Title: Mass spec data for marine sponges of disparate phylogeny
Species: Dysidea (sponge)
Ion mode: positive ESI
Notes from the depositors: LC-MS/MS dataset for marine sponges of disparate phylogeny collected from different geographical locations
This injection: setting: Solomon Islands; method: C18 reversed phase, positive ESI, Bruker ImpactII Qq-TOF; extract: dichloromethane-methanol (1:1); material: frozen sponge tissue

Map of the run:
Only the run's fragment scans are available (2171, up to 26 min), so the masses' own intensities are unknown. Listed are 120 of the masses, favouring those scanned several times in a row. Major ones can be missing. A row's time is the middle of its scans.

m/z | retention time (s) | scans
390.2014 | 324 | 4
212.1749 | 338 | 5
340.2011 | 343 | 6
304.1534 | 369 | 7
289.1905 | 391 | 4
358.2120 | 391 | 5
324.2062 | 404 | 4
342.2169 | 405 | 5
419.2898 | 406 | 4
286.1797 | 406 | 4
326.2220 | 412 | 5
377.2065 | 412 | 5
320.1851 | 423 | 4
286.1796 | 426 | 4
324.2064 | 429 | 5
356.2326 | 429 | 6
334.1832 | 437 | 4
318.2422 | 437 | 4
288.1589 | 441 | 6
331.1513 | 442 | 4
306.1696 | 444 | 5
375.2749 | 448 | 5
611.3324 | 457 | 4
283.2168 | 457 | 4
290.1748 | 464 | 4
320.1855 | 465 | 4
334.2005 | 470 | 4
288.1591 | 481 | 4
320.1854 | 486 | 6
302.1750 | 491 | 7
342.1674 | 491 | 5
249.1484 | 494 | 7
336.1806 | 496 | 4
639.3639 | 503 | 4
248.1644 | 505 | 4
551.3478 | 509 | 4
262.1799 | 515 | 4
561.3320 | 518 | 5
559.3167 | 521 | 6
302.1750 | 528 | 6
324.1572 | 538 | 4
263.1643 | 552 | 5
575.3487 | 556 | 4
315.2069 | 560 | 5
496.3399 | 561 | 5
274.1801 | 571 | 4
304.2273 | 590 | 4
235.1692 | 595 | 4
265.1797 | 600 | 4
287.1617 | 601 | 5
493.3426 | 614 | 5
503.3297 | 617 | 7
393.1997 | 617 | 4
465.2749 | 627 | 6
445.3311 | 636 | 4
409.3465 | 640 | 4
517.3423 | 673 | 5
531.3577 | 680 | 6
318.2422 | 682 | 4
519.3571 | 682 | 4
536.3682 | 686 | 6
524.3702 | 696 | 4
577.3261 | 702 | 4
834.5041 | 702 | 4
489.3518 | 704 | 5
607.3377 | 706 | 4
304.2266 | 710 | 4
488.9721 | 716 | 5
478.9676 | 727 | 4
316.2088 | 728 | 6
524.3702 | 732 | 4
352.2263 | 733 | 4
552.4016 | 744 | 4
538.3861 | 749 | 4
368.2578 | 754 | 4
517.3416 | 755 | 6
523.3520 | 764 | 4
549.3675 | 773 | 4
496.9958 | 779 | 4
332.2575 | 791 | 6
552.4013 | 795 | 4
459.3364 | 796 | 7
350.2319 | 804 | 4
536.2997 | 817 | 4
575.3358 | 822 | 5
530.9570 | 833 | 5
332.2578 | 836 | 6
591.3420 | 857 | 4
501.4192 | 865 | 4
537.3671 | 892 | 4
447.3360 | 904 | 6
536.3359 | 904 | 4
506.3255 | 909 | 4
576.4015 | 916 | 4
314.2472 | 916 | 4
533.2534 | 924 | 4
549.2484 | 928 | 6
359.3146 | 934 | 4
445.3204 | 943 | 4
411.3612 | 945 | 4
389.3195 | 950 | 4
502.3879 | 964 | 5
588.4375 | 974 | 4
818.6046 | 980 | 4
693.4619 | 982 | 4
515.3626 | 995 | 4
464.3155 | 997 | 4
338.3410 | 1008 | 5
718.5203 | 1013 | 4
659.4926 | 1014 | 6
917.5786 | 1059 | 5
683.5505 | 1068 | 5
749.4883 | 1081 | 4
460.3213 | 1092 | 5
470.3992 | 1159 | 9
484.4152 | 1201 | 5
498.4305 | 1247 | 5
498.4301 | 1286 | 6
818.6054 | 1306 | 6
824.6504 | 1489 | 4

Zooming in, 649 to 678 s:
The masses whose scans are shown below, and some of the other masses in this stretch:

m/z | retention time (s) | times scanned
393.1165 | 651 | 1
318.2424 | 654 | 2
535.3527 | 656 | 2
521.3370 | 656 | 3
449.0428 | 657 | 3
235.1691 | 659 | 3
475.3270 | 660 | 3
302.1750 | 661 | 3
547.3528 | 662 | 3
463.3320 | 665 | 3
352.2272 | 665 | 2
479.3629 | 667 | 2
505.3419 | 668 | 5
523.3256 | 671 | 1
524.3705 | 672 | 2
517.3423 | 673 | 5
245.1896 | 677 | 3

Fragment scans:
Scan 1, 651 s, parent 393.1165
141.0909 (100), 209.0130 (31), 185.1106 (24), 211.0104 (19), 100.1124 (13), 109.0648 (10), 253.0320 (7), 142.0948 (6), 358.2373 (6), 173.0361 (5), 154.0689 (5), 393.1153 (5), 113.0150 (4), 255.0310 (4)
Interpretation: Small ions: 141.0909 C8H13O2+, 109.0648 C7H9O+, 100.1124 C6H14N+.

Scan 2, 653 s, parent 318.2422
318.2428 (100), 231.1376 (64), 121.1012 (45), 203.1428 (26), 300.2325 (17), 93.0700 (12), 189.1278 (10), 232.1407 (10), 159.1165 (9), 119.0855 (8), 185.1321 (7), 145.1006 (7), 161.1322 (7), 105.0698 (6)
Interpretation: Likely formula C20H31NO2 ([M+H]+, ion C20H32NO2+). (p = 0.92). Likely class: Prenol lipids.
Peaks: 318.2428: C20H32NO2+ precursor; 300.2325: C20H30NO+ (loss of H2O); 231.1376: C15H19O2+ (loss of C5H13N); 203.1428: C14H19O+; 189.1278: C13H17O+; 185.1321: C14H17+; 161.1322: C12H17+; 159.1165: C12H15+; 145.1006: C11H13+; 119.0855: C9H11+; 105.0698: C8H9+; 93.0700: C7H9+

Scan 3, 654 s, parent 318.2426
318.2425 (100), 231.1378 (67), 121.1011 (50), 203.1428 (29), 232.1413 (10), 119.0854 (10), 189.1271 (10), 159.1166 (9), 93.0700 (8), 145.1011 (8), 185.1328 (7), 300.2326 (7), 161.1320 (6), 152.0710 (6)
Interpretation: Likely formula C20H31NO2 ([M+H]+, ion C20H32NO2+). (p = 0.93). Likely class: Prenol lipids.
Peaks: 318.2425: C20H32NO2+ precursor; 300.2326: C20H30NO+ (loss of H2O); 231.1378: C15H19O2+ (loss of C5H13N); 203.1428: C14H19O+; 189.1271: C13H17O+; 185.1328: C14H17+; 161.1320: C12H17+; 159.1166: C12H15+; 152.0710: C8H10NO2+; 145.1011: C11H13+; 119.0854: C9H11+; 93.0700: C7H9+

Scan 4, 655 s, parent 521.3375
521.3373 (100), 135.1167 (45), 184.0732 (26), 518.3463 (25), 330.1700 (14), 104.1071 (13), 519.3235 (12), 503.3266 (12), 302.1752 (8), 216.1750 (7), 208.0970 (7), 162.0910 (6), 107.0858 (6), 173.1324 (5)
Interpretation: Losses from the precursor: H2O to 503.3266. Small ions: 173.1324 C13H17+, 107.0858 C8H11+, 104.1071 C5H14NO+.

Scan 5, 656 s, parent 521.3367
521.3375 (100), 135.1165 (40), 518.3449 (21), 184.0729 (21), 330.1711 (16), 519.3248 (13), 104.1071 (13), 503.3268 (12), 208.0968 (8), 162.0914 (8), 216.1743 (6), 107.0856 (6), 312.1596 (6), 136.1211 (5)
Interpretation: Losses from the precursor: H2O to 503.3268. Small ions: 107.0856 C8H11+, 104.1071 C5H14NO+.

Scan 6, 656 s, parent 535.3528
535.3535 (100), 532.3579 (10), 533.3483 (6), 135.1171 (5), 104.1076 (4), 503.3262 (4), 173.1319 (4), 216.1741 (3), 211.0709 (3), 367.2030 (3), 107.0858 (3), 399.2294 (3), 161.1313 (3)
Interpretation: Tentative composition C31H49O7+. The selected precursor is its M+2 isotope peak.

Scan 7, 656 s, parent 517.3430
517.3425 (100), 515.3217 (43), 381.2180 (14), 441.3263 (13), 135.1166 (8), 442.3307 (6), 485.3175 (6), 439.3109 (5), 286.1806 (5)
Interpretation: Losses from the precursor: CH4O to 485.3175.

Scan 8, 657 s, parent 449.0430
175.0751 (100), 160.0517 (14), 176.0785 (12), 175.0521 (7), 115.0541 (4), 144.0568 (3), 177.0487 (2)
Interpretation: Candidate ion formulas, none certain: C11H18N2O15P+ 0.24.

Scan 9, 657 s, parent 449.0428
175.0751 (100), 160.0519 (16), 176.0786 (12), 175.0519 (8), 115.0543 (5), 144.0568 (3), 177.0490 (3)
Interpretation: Small ions: 115.0543 C9H7+. Candidate ion formulas, none certain: C11H18N2O15P+ 0.26; C16H14N2NaO12+ 0.12.

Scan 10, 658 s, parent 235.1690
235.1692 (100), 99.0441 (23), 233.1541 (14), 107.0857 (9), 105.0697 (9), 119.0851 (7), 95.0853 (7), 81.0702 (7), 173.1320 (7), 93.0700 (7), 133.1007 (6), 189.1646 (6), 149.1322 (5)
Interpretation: The ion is C15H23O2+. (p = 1.00).
Peaks: 235.1692: C15H23O2+ precursor; 189.1646: C14H21+ (loss of CH2O2); 173.1320: C13H17+ (loss of C2H6O2); 149.1322: C11H17+ (loss of C4H6O2); 133.1007: C10H13+; 119.0851: C9H11+; 107.0857: C8H11+; 105.0697: C8H9+; 99.0441: C5H7O2+; 95.0853: C7H11+; 93.0700: C7H9+; 81.0702: C6H9+

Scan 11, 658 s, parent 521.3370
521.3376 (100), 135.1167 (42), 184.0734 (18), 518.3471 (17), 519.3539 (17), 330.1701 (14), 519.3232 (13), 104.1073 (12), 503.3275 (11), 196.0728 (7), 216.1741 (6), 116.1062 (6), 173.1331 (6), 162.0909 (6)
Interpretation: Losses from the precursor: H2O to 503.3275. Small ions: 173.1331 C13H17+, 104.1073 C5H14NO+.

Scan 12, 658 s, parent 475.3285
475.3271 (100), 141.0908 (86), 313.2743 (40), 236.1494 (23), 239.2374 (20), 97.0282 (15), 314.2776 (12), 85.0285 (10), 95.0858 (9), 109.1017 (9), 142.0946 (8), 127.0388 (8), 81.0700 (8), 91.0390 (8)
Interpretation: Small ions: 141.0908 C8H13O2+, 127.0388 C6H7O3+, 109.1017 C8H13+, 97.0282 C5H5O2+, 95.0858 C7H11+, 91.0390 C3H7O3+, 85.0285 C4H5O2+, 81.0700 C6H9+.

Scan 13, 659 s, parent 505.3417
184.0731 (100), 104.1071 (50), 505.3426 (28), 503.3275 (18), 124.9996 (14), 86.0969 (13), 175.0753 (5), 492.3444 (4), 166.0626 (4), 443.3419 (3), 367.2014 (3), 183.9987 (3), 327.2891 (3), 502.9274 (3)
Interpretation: Small ions: 104.1071 C5H14NO+, 86.0969 C5H12N+.

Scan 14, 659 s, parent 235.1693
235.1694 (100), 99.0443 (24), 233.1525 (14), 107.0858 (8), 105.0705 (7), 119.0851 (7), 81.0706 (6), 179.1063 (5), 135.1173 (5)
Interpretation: Likely formula C15H22O2 ([M+H]+, ion C15H23O2+). (p = 0.91).
Peaks: 235.1694: C15H23O2+ precursor; 179.1063: C11H15O2+ (loss of C4H8); 119.0851: C9H11+; 107.0858: C8H11+; 105.0705: C8H9+; 99.0443: C5H7O2+; 81.0706: C6H9+

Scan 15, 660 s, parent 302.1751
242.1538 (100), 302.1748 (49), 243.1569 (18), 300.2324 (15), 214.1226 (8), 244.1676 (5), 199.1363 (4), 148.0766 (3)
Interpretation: Likely formula C18H23NO3 ([M+H]+, ion C18H24NO3+). (p = 0.83).
Peaks: 302.1748: C18H24NO3+ precursor; 242.1538: C16H20NO+ (loss of C2H4O2); 214.1226: C14H16NO+ (loss of C4H8O2)

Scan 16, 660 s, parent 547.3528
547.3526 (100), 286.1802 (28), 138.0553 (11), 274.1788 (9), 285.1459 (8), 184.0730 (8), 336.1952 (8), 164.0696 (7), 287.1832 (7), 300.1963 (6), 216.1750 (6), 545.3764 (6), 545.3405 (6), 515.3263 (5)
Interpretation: Losses from the precursor: CH4O to 515.3263. Small ions: 138.0553 C7H8NO2+.

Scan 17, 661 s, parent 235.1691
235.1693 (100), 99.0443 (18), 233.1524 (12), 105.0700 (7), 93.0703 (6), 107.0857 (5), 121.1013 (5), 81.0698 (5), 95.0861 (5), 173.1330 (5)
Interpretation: Likely formula C15H22O2 ([M+H]+, ion C15H23O2+). (p = 0.92).
Peaks: 235.1693: C15H23O2+ precursor; 173.1330: C13H17+ (loss of C2H6O2); 107.0857: C8H11+; 105.0700: C8H9+; 99.0443: C5H7O2+; 95.0861: C7H11+; 93.0703: C7H9+; 81.0698: C6H9+

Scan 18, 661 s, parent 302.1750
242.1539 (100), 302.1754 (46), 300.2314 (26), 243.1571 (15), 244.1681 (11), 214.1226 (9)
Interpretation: Likely formula C18H23NO3 ([M+H]+, ion C18H24NO3+). (p = 0.83).
Peaks: 302.1754: C18H24NO3+ precursor; 242.1539: C16H20NO+ (loss of C2H4O2); 214.1226: C14H16NO+ (loss of C4H8O2)

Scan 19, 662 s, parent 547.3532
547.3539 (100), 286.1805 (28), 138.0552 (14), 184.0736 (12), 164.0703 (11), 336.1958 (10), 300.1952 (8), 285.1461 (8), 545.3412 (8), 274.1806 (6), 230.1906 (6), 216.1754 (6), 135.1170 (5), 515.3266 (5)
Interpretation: Losses from the precursor: CH4O to 515.3266. Small ions: 138.0552 C7H8NO2+. Candidate ion formulas, none certain: C34H47N2O4+ 0.11.

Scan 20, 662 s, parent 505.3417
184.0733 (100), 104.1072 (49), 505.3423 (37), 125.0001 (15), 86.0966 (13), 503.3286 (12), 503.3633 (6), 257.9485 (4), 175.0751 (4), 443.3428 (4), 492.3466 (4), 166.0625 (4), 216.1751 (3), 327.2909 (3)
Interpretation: Small ions: 104.1072 C5H14NO+, 86.0966 C5H12N+.

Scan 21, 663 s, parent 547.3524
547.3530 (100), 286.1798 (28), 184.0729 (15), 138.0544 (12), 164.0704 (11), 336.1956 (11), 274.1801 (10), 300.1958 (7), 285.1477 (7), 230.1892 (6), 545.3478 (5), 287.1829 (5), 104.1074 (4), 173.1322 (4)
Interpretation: Small ions: 173.1322 C13H17+, 104.1074 C5H14NO+. Candidate ion formulas, none certain: C34H47N2O4+ 0.43.

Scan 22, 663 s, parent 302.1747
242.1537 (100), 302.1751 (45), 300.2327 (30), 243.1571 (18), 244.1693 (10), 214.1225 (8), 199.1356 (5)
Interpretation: Likely formula C18H23NO3 ([M+H]+, ion C18H24NO3+). (p = 0.83).
Peaks: 302.1751: C18H24NO3+ precursor; 244.1693: C16H22NO+ (loss of C2H2O2); 242.1537: C16H20NO+ (loss of C2H4O2); 214.1225: C14H16NO+ (loss of C4H8O2)

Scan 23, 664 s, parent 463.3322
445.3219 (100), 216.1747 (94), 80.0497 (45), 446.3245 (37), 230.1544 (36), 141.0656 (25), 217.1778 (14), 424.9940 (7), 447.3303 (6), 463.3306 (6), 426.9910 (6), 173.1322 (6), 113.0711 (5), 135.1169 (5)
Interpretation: Likely formula C30H42N2O2 ([M+H]+, ion C30H43N2O2+). (p = 0.76).
Peaks: 463.3306: C30H43N2O2+ precursor; 445.3219: C30H41N2O+ (loss of H2O); 230.1544: C15H20NO+; 216.1747: C15H22N+; 173.1322: C13H17+; 141.0656: C6H9N2O2+; 113.0711: C5H9N2O+; 80.0497: C5H6N+
Candidates for C30H42N2O2 [M+H]+, with the chance of each: O=Cc1ccc(C(C2CCCC2)C2CC(C3CCC4CCC5(CCCC5)C4N3)C3(O)CN23)cc1 0.10; something else 0.90

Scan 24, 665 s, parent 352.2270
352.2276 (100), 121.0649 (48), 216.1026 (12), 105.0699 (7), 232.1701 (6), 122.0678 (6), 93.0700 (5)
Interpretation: Likely formula C23H29NO2 ([M+H]+, ion C23H30NO2+). (p = 0.76).
Peaks: 352.2276: C23H30NO2+ precursor; 232.1701: C15H22NO+; 216.1026: C13H14NO2+; 121.0649: C8H9O+; 105.0699: C8H9+; 93.0700: C7H9+

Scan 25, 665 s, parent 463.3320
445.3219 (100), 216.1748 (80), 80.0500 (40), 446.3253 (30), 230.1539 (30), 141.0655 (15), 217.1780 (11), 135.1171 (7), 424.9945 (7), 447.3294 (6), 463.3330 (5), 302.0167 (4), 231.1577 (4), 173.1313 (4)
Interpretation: Likely formula C30H42N2O2 ([M+H]+, ion C30H43N2O2+). (p = 0.76).
Peaks: 463.3330: C30H43N2O2+ precursor; 445.3219: C30H41N2O+ (loss of H2O); 230.1539: C15H20NO+; 216.1748: C15H22N+; 141.0655: C6H9N2O2+; 80.0500: C5H6N+
Candidates for C30H42N2O2 [M+H]+, with the chance of each: O=Cc1ccc(C(C2CCCC2)C2CC(C3CCC4CCC5(CCCC5)C4N3)C3(O)CN23)cc1 0.10; something else 0.90

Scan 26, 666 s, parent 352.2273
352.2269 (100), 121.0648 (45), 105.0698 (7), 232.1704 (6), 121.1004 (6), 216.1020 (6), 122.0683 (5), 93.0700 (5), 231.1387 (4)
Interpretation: Likely formula C23H29NO2 ([M+H]+, ion C23H30NO2+). (p = 0.76).
Peaks: 352.2269: C23H30NO2+ precursor; 232.1704: C15H22NO+; 231.1387: C15H19O2+; 216.1020: C13H14NO2+; 121.0648: C8H9O+; 105.0698: C8H9+; 93.0700: C7H9+

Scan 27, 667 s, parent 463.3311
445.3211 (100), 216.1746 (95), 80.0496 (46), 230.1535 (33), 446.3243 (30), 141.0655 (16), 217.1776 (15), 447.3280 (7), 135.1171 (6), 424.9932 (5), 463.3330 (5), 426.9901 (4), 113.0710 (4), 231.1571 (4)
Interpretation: The ion is C30H43N2O2+. (p = 1.00).
Peaks: 463.3330: C30H43N2O2+ precursor; 445.3211: C30H41N2O+ (loss of H2O); 230.1535: C15H20NO+; 216.1746: C15H22N+; 141.0655: C6H9N2O2+; 113.0710: C5H9N2O+; 80.0496: C5H6N+

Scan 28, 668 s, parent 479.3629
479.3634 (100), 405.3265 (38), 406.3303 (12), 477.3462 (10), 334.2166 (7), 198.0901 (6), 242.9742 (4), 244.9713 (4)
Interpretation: Tentative composition C31H47N2O2+. (p = 0.51).
Peaks: 479.3634: C31H47N2O2+ precursor; 405.3265: C28H41N2+ (loss of C3H6O2); 334.2166: C23H28NO+

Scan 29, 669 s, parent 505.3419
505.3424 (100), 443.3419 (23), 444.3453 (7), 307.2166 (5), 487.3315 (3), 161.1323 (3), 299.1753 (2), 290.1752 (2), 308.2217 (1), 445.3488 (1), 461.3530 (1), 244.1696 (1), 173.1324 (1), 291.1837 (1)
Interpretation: Tentative composition C32H45N2O3+. (p = 0.65).
Peaks: 505.3424: C32H45N2O3+ precursor; 487.3315: C32H43N2O2+ (loss of H2O); 461.3530: C31H45N2O+ (loss of CO2); 443.3419: C31H43N2+ (loss of CH2O3); 307.2166: C21H27N2+; 299.1753: C18H23N2O2+; 290.1752: C17H24NO3+; 244.1696: C16H22NO+; 173.1324: C13H17+; 161.1323: C12H17+

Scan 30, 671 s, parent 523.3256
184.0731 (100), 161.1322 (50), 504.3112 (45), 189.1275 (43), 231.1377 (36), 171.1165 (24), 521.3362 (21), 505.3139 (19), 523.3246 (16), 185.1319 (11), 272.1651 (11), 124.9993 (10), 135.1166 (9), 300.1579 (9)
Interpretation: Small ions: 171.1165 C13H15+, 161.1322 C12H17+.

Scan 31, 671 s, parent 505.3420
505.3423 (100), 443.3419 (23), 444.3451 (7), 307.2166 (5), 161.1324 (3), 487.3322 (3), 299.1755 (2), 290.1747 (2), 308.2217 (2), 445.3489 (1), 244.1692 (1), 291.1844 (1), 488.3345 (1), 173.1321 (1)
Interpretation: Tentative composition C32H45N2O3+. (p = 0.65).
Peaks: 505.3423: C32H45N2O3+ precursor; 487.3322: C32H43N2O2+ (loss of H2O); 443.3419: C31H43N2+ (loss of CH2O3); 307.2166: C21H27N2+; 299.1755: C18H23N2O2+; 291.1844: C20H23N2+; 290.1747: C17H24NO3+; 244.1692: C16H22NO+; 173.1321: C13H17+; 161.1324: C12H17+

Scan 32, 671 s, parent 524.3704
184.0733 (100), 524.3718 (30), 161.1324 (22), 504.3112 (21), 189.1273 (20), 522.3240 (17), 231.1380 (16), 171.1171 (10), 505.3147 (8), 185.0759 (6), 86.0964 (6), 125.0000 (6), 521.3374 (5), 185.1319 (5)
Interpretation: [M+H]+ of LPC 18:0, C26H54NO7P (rule-based lipid annotation).
Peaks: 524.3718: C26H55NO7P+ precursor; 231.1380: C15H19O2+; 189.1273: C13H17O+; 185.1319: C14H17+; 184.0733: C5H15NO4P+; 171.1171: C13H15+; 161.1324: C12H17+; 125.0000: C2H6O4P+; 86.0964: C5H12N+

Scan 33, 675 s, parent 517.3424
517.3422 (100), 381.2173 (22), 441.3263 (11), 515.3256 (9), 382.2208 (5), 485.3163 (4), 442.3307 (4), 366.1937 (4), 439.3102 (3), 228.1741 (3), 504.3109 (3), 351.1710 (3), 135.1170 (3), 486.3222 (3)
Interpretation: Losses from the precursor: CH4O to 485.3163. Candidate ion formulas, none certain: C33H45N2O3+ 0.11.

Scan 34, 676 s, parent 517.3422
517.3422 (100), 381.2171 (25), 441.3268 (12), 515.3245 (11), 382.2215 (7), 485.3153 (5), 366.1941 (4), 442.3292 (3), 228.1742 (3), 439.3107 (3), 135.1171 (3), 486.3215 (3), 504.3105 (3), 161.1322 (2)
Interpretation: Small ions: 161.1322 C12H17+.

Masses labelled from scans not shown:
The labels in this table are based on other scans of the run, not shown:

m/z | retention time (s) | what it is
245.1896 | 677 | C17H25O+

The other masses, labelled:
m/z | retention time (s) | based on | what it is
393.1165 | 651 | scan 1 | unassigned
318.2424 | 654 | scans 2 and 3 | probably C20H31NO2 [M+H]+
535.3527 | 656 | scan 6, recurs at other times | perhaps an isotope peak of C31H49O7+ (perhaps background, or a peak's tail)
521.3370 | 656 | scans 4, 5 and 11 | unassigned
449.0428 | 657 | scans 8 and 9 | unassigned
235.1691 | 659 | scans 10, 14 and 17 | probably C15H22O2 [M+H]+
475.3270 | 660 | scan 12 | unassigned
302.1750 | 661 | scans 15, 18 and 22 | probably C18H23NO3 [M+H]+
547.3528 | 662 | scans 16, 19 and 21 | unassigned
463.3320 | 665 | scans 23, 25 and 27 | probably C30H42N2O2 [M+H]+
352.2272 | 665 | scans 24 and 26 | probably C23H29NO2 [M+H]+
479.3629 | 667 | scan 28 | tentatively C31H47N2O2+
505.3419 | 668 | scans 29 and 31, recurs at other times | tentatively C32H45N2O3+ (perhaps background, or a peak's tail)
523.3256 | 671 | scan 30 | unassigned
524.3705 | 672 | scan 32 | LPC 18:0, C26H54NO7P [M+H]+
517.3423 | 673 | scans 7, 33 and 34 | unassigned